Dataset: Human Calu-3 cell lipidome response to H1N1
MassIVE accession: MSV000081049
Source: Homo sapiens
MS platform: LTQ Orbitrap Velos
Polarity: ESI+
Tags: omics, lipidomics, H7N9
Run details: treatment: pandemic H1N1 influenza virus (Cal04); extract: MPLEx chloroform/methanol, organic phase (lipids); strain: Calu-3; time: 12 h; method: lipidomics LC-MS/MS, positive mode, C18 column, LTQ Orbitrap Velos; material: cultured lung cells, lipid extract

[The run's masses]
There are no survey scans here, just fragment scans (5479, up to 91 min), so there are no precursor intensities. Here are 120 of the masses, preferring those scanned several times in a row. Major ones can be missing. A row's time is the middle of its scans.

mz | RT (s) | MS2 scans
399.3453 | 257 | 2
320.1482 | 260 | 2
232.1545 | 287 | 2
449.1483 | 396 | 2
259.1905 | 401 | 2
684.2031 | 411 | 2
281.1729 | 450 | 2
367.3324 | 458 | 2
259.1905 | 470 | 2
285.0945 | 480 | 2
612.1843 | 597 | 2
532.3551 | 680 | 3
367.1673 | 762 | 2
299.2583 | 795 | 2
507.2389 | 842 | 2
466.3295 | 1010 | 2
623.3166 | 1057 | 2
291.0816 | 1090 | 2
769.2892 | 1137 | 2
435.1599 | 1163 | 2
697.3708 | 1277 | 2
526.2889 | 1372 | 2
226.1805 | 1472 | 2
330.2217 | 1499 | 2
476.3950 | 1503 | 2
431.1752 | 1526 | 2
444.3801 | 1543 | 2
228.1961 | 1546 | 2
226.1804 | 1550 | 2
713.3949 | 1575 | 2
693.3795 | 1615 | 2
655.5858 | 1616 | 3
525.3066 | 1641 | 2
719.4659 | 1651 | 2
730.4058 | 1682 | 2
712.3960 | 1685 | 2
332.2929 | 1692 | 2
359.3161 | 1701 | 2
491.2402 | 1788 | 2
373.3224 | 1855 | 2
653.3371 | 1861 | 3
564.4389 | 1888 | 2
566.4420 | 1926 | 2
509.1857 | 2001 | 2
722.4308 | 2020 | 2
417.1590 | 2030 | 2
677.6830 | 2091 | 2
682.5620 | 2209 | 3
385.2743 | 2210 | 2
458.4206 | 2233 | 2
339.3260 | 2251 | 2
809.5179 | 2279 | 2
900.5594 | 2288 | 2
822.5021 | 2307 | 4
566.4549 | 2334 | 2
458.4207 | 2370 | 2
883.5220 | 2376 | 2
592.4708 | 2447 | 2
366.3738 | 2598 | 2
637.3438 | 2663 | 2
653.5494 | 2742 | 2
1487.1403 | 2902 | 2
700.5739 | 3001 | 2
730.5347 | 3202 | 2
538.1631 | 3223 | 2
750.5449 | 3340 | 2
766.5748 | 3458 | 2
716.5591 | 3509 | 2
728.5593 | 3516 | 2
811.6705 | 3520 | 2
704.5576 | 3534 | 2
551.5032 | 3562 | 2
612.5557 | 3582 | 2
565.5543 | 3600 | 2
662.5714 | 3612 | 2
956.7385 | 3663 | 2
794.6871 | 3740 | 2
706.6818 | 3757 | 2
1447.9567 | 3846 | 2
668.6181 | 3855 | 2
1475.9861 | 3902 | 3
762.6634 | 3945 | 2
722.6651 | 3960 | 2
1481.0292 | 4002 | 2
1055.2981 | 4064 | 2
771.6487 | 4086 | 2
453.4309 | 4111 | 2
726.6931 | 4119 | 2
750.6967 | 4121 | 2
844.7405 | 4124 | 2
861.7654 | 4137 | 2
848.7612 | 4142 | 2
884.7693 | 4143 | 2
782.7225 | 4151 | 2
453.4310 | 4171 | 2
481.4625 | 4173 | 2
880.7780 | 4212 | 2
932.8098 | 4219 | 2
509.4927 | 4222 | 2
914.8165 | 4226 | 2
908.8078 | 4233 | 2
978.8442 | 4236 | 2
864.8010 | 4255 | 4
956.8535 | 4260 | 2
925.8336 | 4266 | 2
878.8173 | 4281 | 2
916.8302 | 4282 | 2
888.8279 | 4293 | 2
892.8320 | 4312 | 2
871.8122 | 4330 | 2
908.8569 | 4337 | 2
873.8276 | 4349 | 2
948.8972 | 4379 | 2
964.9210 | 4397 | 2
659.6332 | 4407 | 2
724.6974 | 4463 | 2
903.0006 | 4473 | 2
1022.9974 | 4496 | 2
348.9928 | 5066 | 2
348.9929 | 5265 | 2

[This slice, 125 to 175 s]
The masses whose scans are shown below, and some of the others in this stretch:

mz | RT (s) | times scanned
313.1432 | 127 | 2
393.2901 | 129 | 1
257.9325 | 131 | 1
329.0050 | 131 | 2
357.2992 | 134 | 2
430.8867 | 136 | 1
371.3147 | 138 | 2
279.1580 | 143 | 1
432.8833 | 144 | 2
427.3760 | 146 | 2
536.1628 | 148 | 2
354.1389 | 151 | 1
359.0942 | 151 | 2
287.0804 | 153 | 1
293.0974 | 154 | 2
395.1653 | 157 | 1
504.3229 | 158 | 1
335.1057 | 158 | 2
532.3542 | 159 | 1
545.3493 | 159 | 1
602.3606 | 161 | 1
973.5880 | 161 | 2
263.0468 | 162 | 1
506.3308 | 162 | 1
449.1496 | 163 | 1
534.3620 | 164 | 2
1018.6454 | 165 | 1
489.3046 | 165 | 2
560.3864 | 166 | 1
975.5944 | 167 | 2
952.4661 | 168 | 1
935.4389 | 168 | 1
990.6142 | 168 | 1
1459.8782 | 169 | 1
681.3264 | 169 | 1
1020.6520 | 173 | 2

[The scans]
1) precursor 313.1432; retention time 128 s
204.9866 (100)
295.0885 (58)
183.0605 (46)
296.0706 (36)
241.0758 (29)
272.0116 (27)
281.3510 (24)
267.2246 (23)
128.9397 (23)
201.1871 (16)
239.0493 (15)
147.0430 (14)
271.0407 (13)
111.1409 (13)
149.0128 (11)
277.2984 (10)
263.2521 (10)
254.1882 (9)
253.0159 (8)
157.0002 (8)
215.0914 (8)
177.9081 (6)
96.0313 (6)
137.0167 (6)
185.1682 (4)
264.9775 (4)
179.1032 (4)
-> Best ion formula, uncertain: C19H21O4+. This scan alone may not settle the call. Some main peaks are unassigned, so the spectrum may be mixed.

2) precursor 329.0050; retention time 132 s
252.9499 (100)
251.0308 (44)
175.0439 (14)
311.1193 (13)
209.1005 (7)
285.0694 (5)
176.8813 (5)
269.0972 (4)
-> Ion C10H14KN2O4S2+, likely [M+K]+ of C10H14N2O4S2; structure open. Class: Benzene and substituted derivatives. This scan alone may not settle the call.
Annotated peaks: 252.9499 = C7H6KN2O2S2+ (loss of C3H8O2)

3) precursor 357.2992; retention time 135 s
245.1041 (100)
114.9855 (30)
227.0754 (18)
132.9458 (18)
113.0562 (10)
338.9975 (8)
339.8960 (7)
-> The ion is C21H41O4+. This scan alone may not settle the call. Some main peaks are unassigned, so the spectrum may be mixed.

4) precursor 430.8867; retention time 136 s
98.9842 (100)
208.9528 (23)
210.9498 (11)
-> Reads as inorganic or metal-containing ion.

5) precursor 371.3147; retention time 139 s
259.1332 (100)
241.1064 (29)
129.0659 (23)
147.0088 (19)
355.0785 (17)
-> The ion is C22H43O4+. This scan alone may not settle the call. Some main peaks are unassigned, so the spectrum may be mixed.

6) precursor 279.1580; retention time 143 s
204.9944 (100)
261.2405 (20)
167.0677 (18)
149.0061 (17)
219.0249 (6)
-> Best ion formula, uncertain: C16H23O4+. This scan alone may not settle the call. Some main peaks are unassigned, so the spectrum may be mixed.

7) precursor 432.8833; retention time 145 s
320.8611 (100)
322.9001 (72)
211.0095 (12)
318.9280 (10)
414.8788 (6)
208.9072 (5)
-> Reads as inorganic or metal-containing ion.

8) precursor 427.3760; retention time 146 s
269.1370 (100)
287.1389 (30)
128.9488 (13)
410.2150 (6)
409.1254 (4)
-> The ion is C26H51O4+. This scan alone may not settle the call. Some main peaks are unassigned, so the spectrum may be mixed.

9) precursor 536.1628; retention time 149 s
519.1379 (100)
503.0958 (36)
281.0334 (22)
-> Reads as siloxane background ion. This scan alone may not settle the call.

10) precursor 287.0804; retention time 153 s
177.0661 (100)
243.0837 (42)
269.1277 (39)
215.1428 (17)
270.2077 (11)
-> Best ion formula, uncertain: C9H21O6P2+.

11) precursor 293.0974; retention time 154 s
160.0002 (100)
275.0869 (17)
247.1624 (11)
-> Likely EDTA, O=C(O)CN(CCN(CC(=O)O)CC(=O)O)CC(=O)O (C10H16N2O8, [M+H]+). This scan alone may not settle the call.
Structure candidates for C10H16N2O8 [M+H]+, most likely first: EDTA, O=C(O)CN(CCN(CC(=O)O)CC(=O)O)CC(=O)O, p=0.88; not listed, p=0.12
Annotated peaks: 275.0869 = C10H15N2O7+ (loss of H2O); 160.0002 = C5H4O6+•

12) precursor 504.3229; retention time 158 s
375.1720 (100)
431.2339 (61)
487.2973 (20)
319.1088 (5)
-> Ion C29H47NO4P+, likely [M+NH4]+ of C29H43O4P; structure open.
Structure candidates for C29H43O4P [M+NH4]+, most likely first: CC(C)(C)c1cc2c(c(C(C)(C)C)c1)OP(=O)(O)Oc1c(cc(C(C)(C)C)cc1C(C)(C)C)C2, p=0.36; not listed, p=0.64
Annotated peaks: 487.2973 = C29H44O4P+ (loss of NH3); 431.2339 = C25H36O4P+ (loss of C4H11N); 375.1720 = C21H28O4P+; 319.1088 = C17H20O4P+

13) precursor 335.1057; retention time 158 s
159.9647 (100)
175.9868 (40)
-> The ion is C16H19N2O4S+. This scan alone may not settle the call. Some main peaks are unassigned, so the spectrum may be mixed.

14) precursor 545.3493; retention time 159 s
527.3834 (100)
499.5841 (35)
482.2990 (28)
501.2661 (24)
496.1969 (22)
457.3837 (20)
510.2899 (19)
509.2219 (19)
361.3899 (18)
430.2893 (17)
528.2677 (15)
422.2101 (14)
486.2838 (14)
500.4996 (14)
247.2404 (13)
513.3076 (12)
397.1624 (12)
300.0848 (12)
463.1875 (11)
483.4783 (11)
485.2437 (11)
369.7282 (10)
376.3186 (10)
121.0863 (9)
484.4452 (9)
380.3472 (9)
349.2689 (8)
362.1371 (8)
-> Best ion formula, uncertain: C31H50N2O4P+. This ion alone may not settle the call. Some main peaks are unassigned, so the spectrum may be mixed.

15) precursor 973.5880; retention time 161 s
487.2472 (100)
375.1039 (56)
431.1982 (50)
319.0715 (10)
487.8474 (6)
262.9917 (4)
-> Best ion formula, uncertain: C58H87O8P2+. This scan alone may not settle the call.
Annotated peaks: 375.1039 = C26H15O3+

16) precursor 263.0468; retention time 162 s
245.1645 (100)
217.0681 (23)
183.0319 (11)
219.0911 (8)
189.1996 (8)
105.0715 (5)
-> Best ion formula, uncertain: C13H12O4P+. This scan alone may not settle the call.

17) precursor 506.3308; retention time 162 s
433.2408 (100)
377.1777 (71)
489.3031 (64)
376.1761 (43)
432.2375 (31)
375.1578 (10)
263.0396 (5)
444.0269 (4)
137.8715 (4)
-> Best ion formula, uncertain: C29H47NO4P+. What was isolated is the M+2 isotope of that ion.

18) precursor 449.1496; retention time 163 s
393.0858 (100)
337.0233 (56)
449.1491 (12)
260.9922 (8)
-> Best ion formula, uncertain: C19H31O8P2+. This scan alone may not settle the call.
Structure candidates for C19H30O8P2 [M+H]+, most likely first: CC(C)(C)c1ccc(OP2(=O)OCC3(COP(=O)(O)OC3)CO2)c(C(C)(C)C)c1, p=0.32; not listed, p=0.68
Annotated peaks: 449.1491 = precursor; 393.0858 = C15H23O8P2+ (loss of C4H8); 337.0233 = C11H15O8P2+; 260.9922 = C5H11O8P2+

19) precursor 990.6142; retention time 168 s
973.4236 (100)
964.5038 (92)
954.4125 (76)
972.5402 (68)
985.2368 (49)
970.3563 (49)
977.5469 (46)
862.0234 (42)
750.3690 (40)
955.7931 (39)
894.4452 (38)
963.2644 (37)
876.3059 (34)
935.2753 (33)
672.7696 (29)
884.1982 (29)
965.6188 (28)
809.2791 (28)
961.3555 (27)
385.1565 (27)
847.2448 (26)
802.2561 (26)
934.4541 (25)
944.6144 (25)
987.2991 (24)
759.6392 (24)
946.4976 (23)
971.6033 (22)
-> Best ion formula, uncertain: C58H90NO8P2+. This ion alone may not settle the call. Some main peaks are unassigned, so the spectrum may be mixed.

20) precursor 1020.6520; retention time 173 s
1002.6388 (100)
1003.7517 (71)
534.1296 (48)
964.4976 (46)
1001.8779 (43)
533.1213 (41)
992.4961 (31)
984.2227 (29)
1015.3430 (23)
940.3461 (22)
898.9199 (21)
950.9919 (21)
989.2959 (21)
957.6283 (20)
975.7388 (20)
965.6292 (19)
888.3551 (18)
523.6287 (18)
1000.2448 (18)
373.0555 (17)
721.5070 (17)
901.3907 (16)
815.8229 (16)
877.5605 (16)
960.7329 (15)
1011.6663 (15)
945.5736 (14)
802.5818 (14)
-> Mass differences fit H2O to 1002.6388.

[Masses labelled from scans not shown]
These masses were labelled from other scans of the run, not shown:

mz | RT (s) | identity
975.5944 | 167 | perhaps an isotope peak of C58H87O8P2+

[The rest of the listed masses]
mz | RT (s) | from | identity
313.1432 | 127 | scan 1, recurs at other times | tentatively C19H21O4+ (the spectrum may be mixed) (perhaps background, or a peak's tail)
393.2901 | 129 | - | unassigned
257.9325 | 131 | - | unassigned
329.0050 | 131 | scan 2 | probably C10H14N2O4S2 [M+K]+
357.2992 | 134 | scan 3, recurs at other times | probably C21H41O4+ (the spectrum may be mixed) (perhaps background, or a peak's tail)
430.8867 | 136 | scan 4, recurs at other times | probably an inorganic or metal-containing ion (perhaps background, or a peak's tail)
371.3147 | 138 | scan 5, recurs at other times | probably C22H43O4+ (the spectrum may be mixed) (perhaps background, or a peak's tail)
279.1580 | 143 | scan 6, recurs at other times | tentatively C16H23O4+ (the spectrum may be mixed) (perhaps background, or a peak's tail)
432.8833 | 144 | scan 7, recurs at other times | probably an inorganic or metal-containing ion (perhaps background, or a peak's tail)
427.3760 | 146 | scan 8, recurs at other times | probably C26H51O4+ (the spectrum may be mixed) (perhaps background, or a peak's tail)
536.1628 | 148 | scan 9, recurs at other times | probably a siloxane background ion (perhaps background, or a peak's tail)
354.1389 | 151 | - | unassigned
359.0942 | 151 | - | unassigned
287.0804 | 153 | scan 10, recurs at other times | tentatively C9H21O6P2+ (perhaps background, or a peak's tail)
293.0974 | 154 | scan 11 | likely EDTA, C10H16N2O8 [M+H]+, usually a lab contaminant
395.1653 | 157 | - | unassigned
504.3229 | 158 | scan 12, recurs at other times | probably C29H43O4P [M+NH4]+ (perhaps background, or a peak's tail)
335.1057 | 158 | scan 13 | probably C16H19N2O4S+ (the spectrum may be mixed)
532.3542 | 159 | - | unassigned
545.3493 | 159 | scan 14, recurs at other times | tentatively C31H50N2O4P+ (the spectrum may be mixed) (perhaps background, or a peak's tail)
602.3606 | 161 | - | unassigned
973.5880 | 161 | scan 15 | tentatively C58H87O8P2+
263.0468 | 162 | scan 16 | tentatively C13H12O4P+
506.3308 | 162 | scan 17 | perhaps an isotope peak of C29H47NO4P+
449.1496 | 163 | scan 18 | tentatively C19H31O8P2+
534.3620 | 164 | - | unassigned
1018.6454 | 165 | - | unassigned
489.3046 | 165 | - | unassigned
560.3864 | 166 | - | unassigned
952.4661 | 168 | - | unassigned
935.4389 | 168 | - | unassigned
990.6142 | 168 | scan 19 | tentatively C58H90NO8P2+ (the spectrum may be mixed)
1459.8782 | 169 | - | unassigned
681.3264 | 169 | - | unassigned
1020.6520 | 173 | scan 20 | unassigned